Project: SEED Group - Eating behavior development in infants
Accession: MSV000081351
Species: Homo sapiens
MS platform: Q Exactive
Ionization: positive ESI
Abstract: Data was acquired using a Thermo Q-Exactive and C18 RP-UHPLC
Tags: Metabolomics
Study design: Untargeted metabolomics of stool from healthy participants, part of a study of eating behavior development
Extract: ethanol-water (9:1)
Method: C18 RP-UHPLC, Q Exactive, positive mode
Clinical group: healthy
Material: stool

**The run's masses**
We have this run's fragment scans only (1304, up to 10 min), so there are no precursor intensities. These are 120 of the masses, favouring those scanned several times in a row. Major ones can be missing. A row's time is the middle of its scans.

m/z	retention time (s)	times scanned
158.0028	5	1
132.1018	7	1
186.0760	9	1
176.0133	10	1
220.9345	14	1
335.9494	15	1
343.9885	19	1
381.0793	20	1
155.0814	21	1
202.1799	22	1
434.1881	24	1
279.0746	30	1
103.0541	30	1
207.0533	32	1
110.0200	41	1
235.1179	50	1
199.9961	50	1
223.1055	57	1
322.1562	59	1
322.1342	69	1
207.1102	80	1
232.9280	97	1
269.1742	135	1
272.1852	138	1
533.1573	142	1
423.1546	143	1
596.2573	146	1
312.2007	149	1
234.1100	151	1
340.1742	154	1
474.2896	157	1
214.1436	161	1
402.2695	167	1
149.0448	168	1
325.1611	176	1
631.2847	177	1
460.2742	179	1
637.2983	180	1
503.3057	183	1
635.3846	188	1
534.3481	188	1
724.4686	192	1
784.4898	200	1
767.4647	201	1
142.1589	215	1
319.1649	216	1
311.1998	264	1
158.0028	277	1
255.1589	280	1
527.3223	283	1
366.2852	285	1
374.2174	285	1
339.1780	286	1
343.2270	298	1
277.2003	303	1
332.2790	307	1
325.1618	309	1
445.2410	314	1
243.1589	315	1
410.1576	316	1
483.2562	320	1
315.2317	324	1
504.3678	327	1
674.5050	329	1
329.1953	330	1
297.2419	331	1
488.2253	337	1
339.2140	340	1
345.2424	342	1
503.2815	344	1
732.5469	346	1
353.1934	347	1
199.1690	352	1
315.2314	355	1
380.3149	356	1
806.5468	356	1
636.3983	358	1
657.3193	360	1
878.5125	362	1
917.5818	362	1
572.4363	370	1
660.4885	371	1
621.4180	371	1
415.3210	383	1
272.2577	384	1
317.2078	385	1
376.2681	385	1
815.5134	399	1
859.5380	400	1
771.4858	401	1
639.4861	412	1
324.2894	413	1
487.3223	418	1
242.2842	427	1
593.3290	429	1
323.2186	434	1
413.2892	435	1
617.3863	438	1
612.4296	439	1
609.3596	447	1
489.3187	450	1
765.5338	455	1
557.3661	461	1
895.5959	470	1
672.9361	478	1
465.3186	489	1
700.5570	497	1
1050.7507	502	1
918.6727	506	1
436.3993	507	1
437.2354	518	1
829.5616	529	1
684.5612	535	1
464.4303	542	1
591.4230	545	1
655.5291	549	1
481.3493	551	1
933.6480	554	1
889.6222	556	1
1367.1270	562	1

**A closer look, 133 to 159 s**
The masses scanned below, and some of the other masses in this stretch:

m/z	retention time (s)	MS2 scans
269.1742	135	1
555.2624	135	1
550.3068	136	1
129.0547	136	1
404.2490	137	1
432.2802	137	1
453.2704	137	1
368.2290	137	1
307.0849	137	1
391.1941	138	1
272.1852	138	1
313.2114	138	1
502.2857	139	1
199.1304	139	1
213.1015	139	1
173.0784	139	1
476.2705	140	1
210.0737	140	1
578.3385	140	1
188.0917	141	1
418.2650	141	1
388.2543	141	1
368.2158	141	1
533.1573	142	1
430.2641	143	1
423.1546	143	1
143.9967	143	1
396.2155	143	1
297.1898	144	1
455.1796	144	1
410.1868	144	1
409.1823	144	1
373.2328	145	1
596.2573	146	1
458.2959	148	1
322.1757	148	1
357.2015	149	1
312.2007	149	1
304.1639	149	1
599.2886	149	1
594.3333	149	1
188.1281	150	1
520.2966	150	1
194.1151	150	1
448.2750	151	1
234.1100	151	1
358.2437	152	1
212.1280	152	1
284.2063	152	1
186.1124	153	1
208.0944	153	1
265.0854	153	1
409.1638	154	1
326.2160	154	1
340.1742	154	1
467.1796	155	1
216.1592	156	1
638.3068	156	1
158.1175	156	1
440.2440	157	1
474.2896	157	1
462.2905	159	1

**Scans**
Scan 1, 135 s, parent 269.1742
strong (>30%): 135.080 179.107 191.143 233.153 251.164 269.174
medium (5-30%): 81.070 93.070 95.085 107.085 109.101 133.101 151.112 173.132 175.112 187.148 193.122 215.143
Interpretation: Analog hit: Dihydroartemisinin | CC1CCC2C(C)C(O)OC3OC4(C)CCC1C32OO4 | [M+H-H2O]+ | delta +2.0157 | +H2. (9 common, 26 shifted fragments) Ion formula C15H25O4+. The scaffold is a hypothesis.
Peak formulas, by exact mass: 81.070: C6H9+ | 93.070: C7H9+ | 95.085: C7H11+ | 107.085: C8H11+ | 109.101: C8H13+ | 135.080: C9H11O+ | 151.112: C10H15O+ | 173.132: C13H17+ | 175.112: C12H15O+ | 187.148: C14H19+ | 191.143: C13H19O+ loss of C2H6O3 | 193.122: C12H17O2+ loss of C3H8O2 | 215.143: C15H19O+ loss of 3 H2O | 233.153: C15H21O2+ loss of 2 H2O | 251.164: C15H23O3+ loss of H2O | 269.174: C15H25O4+ precursor

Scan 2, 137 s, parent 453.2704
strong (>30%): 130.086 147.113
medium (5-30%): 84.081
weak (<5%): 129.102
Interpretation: Low-mass fragments fit 147.113 C6H15N2O2+, 130.086 C6H12NO2+, 84.081 C5H10N+. Often a marker: 84.081 (lysine or pipecolate immonium); isomers are possible. Candidate ion formulas, none certain: C22H37N4O6+, score 0.23.

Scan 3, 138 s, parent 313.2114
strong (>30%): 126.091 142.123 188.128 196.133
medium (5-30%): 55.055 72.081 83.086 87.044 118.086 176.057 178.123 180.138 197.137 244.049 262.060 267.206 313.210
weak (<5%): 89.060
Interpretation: Best ion formula, uncertain: C16H29N2O4+.
Peak formulas, by exact mass: 55.055: C4H7+ | 72.081: C4H10N+ | 83.086: C6H11+ | 87.044: C4H7O2+ | 118.086: C5H12NO2+ | 126.091: C7H12NO+ | 142.123: C8H16NO+ | 178.123: C11H16NO+ | 180.138: C11H18NO+ | 188.128: C9H18NO3+ | 196.133: C11H18NO2+ | 267.206: C15H27N2O2+ loss of CH2O2 | 313.210: C16H29N2O4+ precursor

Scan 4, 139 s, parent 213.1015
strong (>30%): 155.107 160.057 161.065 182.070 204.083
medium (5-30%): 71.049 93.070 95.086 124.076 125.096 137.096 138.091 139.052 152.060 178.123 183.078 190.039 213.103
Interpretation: Low-mass fragments fit 155.107 C9H15O2+, 137.096 C9H13O+, 124.076 C7H10NO+, 95.086 C7H11+, 93.070 C7H9+, 71.049 C4H7O+.

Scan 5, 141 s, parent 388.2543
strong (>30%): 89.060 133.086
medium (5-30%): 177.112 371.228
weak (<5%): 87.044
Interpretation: Octaethylene glycol, OCCOCCOCCOCCOCCOCCOCCOCCO; C16H34O9, [M+NH4]+. No standard was run.
Ranked candidates for C16H34O9 [M+NH4]+: Octaethylene glycol, OCCOCCOCCOCCOCCOCCOCCOCCO: 0.91 | other: 0.09
Peak formulas, by exact mass: 87.044: C4H7O2+ | 89.060: C4H9O2+ from *CCOCCO | 177.112: C8H17O4+ from *CCOCCOCCOCCO | 371.228: C16H35O9+ loss of NH3

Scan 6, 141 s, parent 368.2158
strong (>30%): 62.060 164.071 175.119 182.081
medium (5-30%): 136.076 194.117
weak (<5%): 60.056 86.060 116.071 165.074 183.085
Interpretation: Low-mass fragments fit 136.076 C8H10NO+, 62.060 C2H8NO+.

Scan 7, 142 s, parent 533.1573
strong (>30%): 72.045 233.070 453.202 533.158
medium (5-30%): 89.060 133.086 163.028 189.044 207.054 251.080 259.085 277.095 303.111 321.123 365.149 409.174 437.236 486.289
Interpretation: Losses from the precursor: SO3 to 453.202. Low-mass fragments fit 89.060 C4H9O2+, 72.045 C3H6NO+. Often a marker: 89.060 (polyethylene glycol unit); isomers are possible.

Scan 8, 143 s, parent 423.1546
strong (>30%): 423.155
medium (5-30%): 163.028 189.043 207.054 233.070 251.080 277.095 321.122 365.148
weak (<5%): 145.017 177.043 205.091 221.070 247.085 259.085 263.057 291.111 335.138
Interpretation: Likely metal adduct ion.

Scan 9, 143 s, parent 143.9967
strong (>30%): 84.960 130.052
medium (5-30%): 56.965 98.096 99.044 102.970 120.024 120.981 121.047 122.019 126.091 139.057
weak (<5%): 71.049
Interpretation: No confident match or formula.

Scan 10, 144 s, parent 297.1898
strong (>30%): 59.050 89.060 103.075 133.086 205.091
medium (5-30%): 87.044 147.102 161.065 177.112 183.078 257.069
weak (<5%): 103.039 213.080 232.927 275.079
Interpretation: [M+H]+ of C13H28O7, probably hexaethylene glycol monomethyl ether, COCCOCCOCCOCCOCCOCCO.
Ranked candidates for C13H28O7 [M+H]+: hexaethylene glycol monomethyl ether, COCCOCCOCCOCCOCCOCCO: 0.70 | other: 0.30
Peak formulas, by exact mass: 59.050: C3H7O+ | 87.044: C4H7O2+ | 89.060: C4H9O2+ | 103.075: C5H11O2+ from *CCOCCOC | 147.102: C7H15O3+ from *CCOCCOCCOC | 177.112: C8H17O4+

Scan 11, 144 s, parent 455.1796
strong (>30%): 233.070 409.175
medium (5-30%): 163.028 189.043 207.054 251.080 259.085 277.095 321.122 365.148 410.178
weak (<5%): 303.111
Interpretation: Likely metal adduct ion.

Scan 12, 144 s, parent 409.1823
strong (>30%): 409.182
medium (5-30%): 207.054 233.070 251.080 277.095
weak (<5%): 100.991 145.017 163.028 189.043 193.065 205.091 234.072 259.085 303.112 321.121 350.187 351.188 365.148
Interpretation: Comes out with scan 5, and the two masses fit one molecule, C16H34O9, as [M+NH4]+ there and [M+K]+ here. The ion is then C16H34KO9+.

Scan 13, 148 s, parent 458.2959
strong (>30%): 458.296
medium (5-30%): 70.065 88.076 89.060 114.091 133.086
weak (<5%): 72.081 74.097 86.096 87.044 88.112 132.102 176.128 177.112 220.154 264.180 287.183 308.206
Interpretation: Best ion formula, uncertain: C20H44NO10+.
Ranked candidates for C20H43NO10 [M+H]+: NCCOCCOCCOCCOCCOCCOCCOCCOCCOCCO: 0.11 | OCCOCCOCCOCCNCCOCCOCCOCCOCCOCCO: 0.07 | other: 0.82
Peak formulas, by exact mass: 70.065: C4H8N+ | 72.081: C4H10N+ | 74.097: C4H12N+ | 87.044: C4H7O2+ | 88.076: C4H10NO+ | 88.112: C5H14N+ | 89.060: C4H9O2+ | 114.091: C6H12NO+ | 132.102: C6H14NO2+ | 176.128: C8H18NO3+ | 177.112: C8H17O4+ | 220.154: C10H22NO4+ | 264.180: C12H26NO5+ | 458.296: C20H44NO10+ precursor

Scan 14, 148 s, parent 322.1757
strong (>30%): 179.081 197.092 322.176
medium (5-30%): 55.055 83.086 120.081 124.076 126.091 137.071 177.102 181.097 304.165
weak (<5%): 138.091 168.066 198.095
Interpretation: Best ion formula, uncertain: C16H24N3O4+.
Peak formulas, by exact mass: 55.055: C4H7+ | 83.086: C6H11+ | 120.081: C8H10N+ | 124.076: C7H10NO+ | 126.091: C7H12NO+ | 137.071: C7H9N2O+ | 138.091: C8H12NO+ | 177.102: C10H13N2O+ | 179.081: C9H11N2O2+ | 181.097: C9H13N2O2+ | 197.092: C9H13N2O3+ | 304.165: C16H22N3O3+ loss of H2O | 322.176: C16H24N3O4+ precursor

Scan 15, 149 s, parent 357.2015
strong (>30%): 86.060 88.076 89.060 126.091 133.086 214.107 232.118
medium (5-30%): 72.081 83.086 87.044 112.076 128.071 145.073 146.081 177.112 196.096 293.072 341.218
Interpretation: Best ion formula, uncertain: C17H29N2O6+. This scan alone may not settle the call.
Peak formulas, by exact mass: 72.081: C4H10N+ | 83.086: C6H11+ | 86.060: C4H8NO+ | 87.044: C4H7O2+ | 88.076: C4H10NO+ | 89.060: C4H9O2+ | 112.076: C6H10NO+ | 126.091: C7H12NO+ | 128.071: C6H10NO2+ | 146.081: C6H12NO3+ | 177.112: C8H17O4+ | 196.096: C10H14NO3+ | 214.107: C10H16NO4+ | 232.118: C10H18NO5+

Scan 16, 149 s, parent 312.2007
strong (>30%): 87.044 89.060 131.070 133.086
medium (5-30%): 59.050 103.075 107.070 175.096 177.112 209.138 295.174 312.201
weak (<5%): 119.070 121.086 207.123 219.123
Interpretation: Likely formula C13H26O7 ([M+NH4]+, ion C13H30NO7+).
Ranked candidates for C13H26O7 [M+NH4]+: COCCOCCOCCOCCOCCC(=O)OC: 0.29 | OCCOCCOCCOCCOCCOCC1CO1: 0.04 | COCCOCCOCCOCCOCCOCC=O: 0.04 | other: 0.63
Peak formulas, by exact mass: 59.050: C3H7O+ | 87.044: C4H7O2+ | 89.060: C4H9O2+ | 103.075: C5H11O2+ | 107.070: C4H11O3+ | 119.070: C5H11O3+ | 131.070: C6H11O3+ | 177.112: C8H17O4+ | 207.123: C9H19O5+ | 209.138: C9H21O5+ | 219.123: C10H19O5+ | 295.174: C13H27O7+ loss of NH3 | 312.201: C13H30NO7+ precursor

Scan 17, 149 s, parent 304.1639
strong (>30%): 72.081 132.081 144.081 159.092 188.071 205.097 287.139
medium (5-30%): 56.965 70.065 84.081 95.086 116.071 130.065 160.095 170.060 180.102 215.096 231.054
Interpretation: Likely Val-trp, CC(C)C(N)C(=O)NC(Cc1c[nH]c2ccccc12)C(=O)O or a close isomer (C16H21N3O3, [M+H]+).
Peak formulas, by exact mass: 70.065: C4H8N+ | 72.081: C4H10N+ | 84.081: C5H10N+ | 95.086: C7H11+ | 116.071: C5H10NO2+ | 130.065: C9H8N+ | 132.081: C9H10N+ | 144.081: C10H10N+ | 159.092: C10H11N2+ | 170.060: C11H8NO+ | 180.102: C10H14NO2+ | 188.071: C11H10NO2+ | 205.097: C11H13N2O2+ loss of C5H9NO | 287.139: C16H19N2O3+ loss of NH3

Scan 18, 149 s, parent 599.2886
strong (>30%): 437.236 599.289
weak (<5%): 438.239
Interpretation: Likely formula C24H48O15 ([M+Na]+, ion C24H48NaO15+). This ion alone may not settle the call.
Peak formulas, by exact mass: 437.236: C18H38NaO10+ | 599.289: C24H48NaO15+ precursor

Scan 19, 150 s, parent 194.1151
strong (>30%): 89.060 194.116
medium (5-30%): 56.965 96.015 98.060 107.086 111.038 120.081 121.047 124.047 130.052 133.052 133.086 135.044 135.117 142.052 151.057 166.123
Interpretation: Composition C9H17NNaO2+; not identified further. This ion alone may not settle the call.

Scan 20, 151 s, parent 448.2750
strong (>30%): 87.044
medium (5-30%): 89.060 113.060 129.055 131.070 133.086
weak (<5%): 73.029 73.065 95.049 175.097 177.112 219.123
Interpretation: Best ion formula, uncertain: C18H42NO11+.
Peak formulas, by exact mass: 73.029: C3H5O2+ | 87.044: C4H7O2+ | 89.060: C4H9O2+ | 95.049: C6H7O+ | 113.060: C6H9O2+ | 129.055: C6H9O3+ | 131.070: C6H11O3+ | 175.097: C8H15O4+

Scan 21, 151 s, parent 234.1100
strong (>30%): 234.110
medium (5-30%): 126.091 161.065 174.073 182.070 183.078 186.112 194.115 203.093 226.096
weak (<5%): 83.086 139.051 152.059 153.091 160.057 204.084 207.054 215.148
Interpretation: Composition C11H17NNaO3+; not identified further. This ion alone may not settle the call.

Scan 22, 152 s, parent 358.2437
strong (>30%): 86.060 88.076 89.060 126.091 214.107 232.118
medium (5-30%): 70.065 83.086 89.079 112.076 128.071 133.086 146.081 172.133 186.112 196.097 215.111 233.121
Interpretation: Composition C15H36NO8+; not identified further. This scan alone may not settle the call.
Peak formulas, by exact mass: 83.086: C6H11+ | 89.060: C4H9O2+ | 172.133: C9H18NO2+ | 186.112: C9H16NO3+ | 196.097: C10H14NO3+

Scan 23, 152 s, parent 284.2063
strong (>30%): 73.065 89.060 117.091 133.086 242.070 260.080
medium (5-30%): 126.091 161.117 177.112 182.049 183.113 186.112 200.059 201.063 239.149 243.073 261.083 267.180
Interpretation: Best ion formula, uncertain: C12H30NO6+.
Ranked candidates for C12H26O6 [M+NH4]+: 3,6,9,12,15-Pentaoxaheptadecan-1-ol, CCOCCOCCOCCOCCOCCO: 0.31 | other: 0.69
Peak formulas, by exact mass: 73.065: C4H9O+ | 89.060: C4H9O2+ | 117.091: C6H13O2+ | 186.112: C9H16NO3+ | 239.149: C10H23O6+ loss of C2H7N | 267.180: C12H27O6+ loss of NH3

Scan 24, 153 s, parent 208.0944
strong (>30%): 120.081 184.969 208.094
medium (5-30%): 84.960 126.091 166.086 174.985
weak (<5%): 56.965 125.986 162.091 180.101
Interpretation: Low-mass fragments fit 126.091 C7H12NO+.

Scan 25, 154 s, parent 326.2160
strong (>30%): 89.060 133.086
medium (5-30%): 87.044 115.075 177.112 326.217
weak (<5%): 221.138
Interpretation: Likely formula C14H28O7 ([M+NH4]+, ion C14H32NO7+).
Ranked candidates: 21-Crown-7, C1COCCOCCOCCOCCOCCOCCO1 as [M+NH4]+: 0.45 | C=COCCOCCOCCOCCOCCOCCO as [M+NH4]+: 0.12 | 2-methyl-1,3,6,9,12,15,18-heptaoxacycloicosane, CC1OCCOCCOCCOCCOCCOCCO1 as [M+NH4]+: 0.07 | NCCOCCOCCOCCOCCOCCOCCO as [M+H]+: 0.03 | other: 0.33
Peak formulas, by exact mass: 87.044: C4H7O2+ | 89.060: C4H9O2+ | 115.075: C6H11O2+ | 177.112: C8H17O4+ | 326.217: C14H32NO7+ precursor

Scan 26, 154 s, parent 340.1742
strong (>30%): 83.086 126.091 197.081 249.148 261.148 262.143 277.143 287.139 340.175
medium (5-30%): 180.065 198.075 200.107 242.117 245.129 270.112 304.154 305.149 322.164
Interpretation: Best ion formula, uncertain: C17H26NO6+.
Peak formulas, by exact mass: 83.086: C6H11+ | 126.091: C7H12NO+ | 180.065: C9H10NO3+ | 197.081: C10H13O4+ | 198.075: C9H12NO4+ | 242.117: C15H16NO2+ | 249.148: C15H21O3+ loss of C2H5NO3 | 261.148: C16H21O3+ loss of CH5NO3 | 262.143: C15H20NO3+ loss of C2H6O3 | 270.112: C16H16NO3+ | 277.143: C16H21O4+ loss of CH5NO2 | 304.154: C17H22NO4+ loss of 2 H2O | 322.164: C17H24NO5+ loss of H2O | 340.175: C17H26NO6+ precursor

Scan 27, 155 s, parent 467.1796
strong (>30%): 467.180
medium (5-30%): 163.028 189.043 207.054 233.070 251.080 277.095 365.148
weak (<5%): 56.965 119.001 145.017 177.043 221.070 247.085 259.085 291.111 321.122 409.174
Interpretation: Best ion formula, uncertain: C23H28N2NaO7+. This ion alone may not settle the call.
Peak formulas, by exact mass: 189.043: C11H6N2Na+ | 207.054: C11H8N2NaO+ | 221.070: C12H10N2NaO+ | 233.070: C13H10N2NaO+ | 247.085: C14H12N2NaO+ | 251.080: C13H12N2NaO2+ | 259.085: C15H12N2NaO+ | 277.095: C15H14N2NaO2+ | 291.111: C16H16N2NaO2+ | 321.122: C17H18N2NaO3+ | 467.180: C23H28N2NaO7+ precursor

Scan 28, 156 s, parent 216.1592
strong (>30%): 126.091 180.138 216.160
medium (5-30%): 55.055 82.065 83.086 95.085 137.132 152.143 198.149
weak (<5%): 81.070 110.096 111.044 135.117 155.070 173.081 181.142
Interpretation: Composition C11H22NO3+; not identified further.
Peak formulas, by exact mass: 55.055: C4H7+ | 81.070: C6H9+ | 82.065: C5H8N+ | 83.086: C6H11+ | 95.085: C7H11+ | 110.096: C7H12N+ | 126.091: C7H12NO+ loss of C4H10O2 | 137.132: C10H17+ loss of CH5NO3 | 152.143: C10H18N+ loss of CH2O2 + H2O | 180.138: C11H18NO+ loss of 2 H2O | 198.149: C11H20NO2+ loss of H2O | 216.160: C11H22NO3+ precursor

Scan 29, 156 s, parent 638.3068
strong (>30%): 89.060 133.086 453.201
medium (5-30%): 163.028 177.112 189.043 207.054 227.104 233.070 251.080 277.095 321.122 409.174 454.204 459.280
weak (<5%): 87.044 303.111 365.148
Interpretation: Low-mass fragments fit 89.060 C4H9O2+. Often a marker: 89.060 (polyethylene glycol unit); isomers are possible.

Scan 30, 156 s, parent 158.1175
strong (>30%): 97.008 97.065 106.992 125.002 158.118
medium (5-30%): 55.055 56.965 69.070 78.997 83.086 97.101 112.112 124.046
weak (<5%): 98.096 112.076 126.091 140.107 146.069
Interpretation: Composition C8H16NO2+; not identified further. This scan alone may not settle the call.

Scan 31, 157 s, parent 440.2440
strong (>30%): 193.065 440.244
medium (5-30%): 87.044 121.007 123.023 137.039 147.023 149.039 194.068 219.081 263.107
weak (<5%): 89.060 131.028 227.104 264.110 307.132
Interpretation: Best ion formula, uncertain: C17H39NNaO10+. This ion alone may not settle the call.

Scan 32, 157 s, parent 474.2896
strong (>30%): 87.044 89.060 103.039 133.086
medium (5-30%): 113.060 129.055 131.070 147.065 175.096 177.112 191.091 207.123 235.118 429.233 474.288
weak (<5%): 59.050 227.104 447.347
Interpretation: Likely formula C20H40O11 ([M+NH4]+, ion C20H44NO11+).
Ranked candidates for C20H40O11 [M+NH4]+: CCOC(=O)COCCOCCOCCOCCOCCOCCOCCOCCO (in silico): 0.19 | other: 0.81
Peak formulas, by exact mass: 87.044: C4H7O2+ | 89.060: C4H9O2+ | 103.039: C4H7O3+ | 113.060: C6H9O2+ | 129.055: C6H9O3+ | 131.070: C6H11O3+ | 147.065: C6H11O4+ | 175.096: C8H15O4+ | 177.112: C8H17O4+ | 191.091: C8H15O5+ | 207.123: C9H19O5+ | 235.118: C10H19O6+ | 429.233: C18H37O11+ loss of C2H7N | 474.288: C20H44NO11+ precursor

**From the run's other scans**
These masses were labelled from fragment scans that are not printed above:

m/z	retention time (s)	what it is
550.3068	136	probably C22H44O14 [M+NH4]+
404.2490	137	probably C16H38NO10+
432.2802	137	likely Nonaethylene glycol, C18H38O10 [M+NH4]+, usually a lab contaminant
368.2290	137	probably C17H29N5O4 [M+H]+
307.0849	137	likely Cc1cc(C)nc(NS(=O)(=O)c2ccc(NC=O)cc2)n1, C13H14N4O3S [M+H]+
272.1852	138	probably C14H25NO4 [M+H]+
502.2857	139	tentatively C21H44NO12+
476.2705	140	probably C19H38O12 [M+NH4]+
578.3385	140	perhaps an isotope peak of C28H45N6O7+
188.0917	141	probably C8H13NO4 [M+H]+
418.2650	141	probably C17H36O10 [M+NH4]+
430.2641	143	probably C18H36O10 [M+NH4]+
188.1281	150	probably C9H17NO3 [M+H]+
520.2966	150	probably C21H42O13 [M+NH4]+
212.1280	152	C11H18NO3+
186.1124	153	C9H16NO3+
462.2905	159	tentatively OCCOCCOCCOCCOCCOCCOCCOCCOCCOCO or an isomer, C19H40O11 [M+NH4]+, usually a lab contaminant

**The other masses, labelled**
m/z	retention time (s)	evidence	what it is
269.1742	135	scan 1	C15H25O4+
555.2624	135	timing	probably [M+Na]+ of the molecule that gives 550.3068 (C22H44O14)
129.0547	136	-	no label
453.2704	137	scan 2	no label
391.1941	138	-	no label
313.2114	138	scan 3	tentatively C16H29N2O4+
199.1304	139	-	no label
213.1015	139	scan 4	no label
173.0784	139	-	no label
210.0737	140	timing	probably [M+Na]+ of the molecule that gives 188.0917 (C8H13NO4)
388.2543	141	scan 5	Octaethylene glycol, C16H34O9 [M+NH4]+, usually a lab contaminant
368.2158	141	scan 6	no label
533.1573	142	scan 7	no label
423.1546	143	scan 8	probably a metal adduct ion
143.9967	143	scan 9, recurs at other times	no label (perhaps background, or a peak's tail)
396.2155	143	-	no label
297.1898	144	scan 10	likely hexaethylene glycol monomethyl ether, C13H28O7 [M+H]+, usually a lab contaminant
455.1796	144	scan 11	probably a metal adduct ion
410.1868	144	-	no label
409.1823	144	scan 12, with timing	probably [M+K]+ of the molecule that gives 388.2543 (Octaethylene glycol), usually a lab contaminant
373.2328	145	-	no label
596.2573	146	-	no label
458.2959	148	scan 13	tentatively C20H44NO10+
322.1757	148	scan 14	tentatively C16H24N3O4+
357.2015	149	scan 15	tentatively C17H29N2O6+
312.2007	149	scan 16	probably C13H26O7 [M+NH4]+
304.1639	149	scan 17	likely Val-trp or an isomer, C16H21N3O3 [M+H]+
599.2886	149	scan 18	probably C24H48O15 [M+Na]+
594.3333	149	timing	probably [M+NH4]+ of the molecule that gives 599.2886 (C24H48O15)
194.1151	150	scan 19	probably C9H17NNaO2+
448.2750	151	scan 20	tentatively C18H42NO11+
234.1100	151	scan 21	probably C11H17NNaO3+
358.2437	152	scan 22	probably C15H36NO8+
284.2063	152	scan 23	tentatively C12H30NO6+, in a PEG-type series, so probably a contaminant
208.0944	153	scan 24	no label
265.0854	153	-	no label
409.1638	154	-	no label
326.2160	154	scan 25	probably C14H28O7 [M+NH4]+
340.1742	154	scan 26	tentatively C17H26NO6+
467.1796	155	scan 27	tentatively C23H28N2NaO7+
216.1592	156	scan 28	C11H22NO3+
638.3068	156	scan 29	no label
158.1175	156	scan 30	probably C8H16NO2+
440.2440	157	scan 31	tentatively C17H39NNaO10+
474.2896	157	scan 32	probably C20H40O11 [M+NH4]+

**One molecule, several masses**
- At 136 s, 2 masses probably come from one molecule, C22H44O14: 550.3068 [M+NH4]+ and 555.2624 [M+Na]+.
- At 141 s, 2 masses probably come from one molecule, C8H13NO4: 188.0917 [M+H]+ and 210.0737 [M+Na]+.
- At 141 s, 2 masses probably come from one molecule, Octaethylene glycol (C16H34O9), usually a lab contaminant: 388.2543 [M+NH4]+ and 409.1823 [M+K]+.
- At 149 s, 2 masses probably come from one molecule, C24H48O15: 599.2886 [M+Na]+ and 594.3333 [M+NH4]+.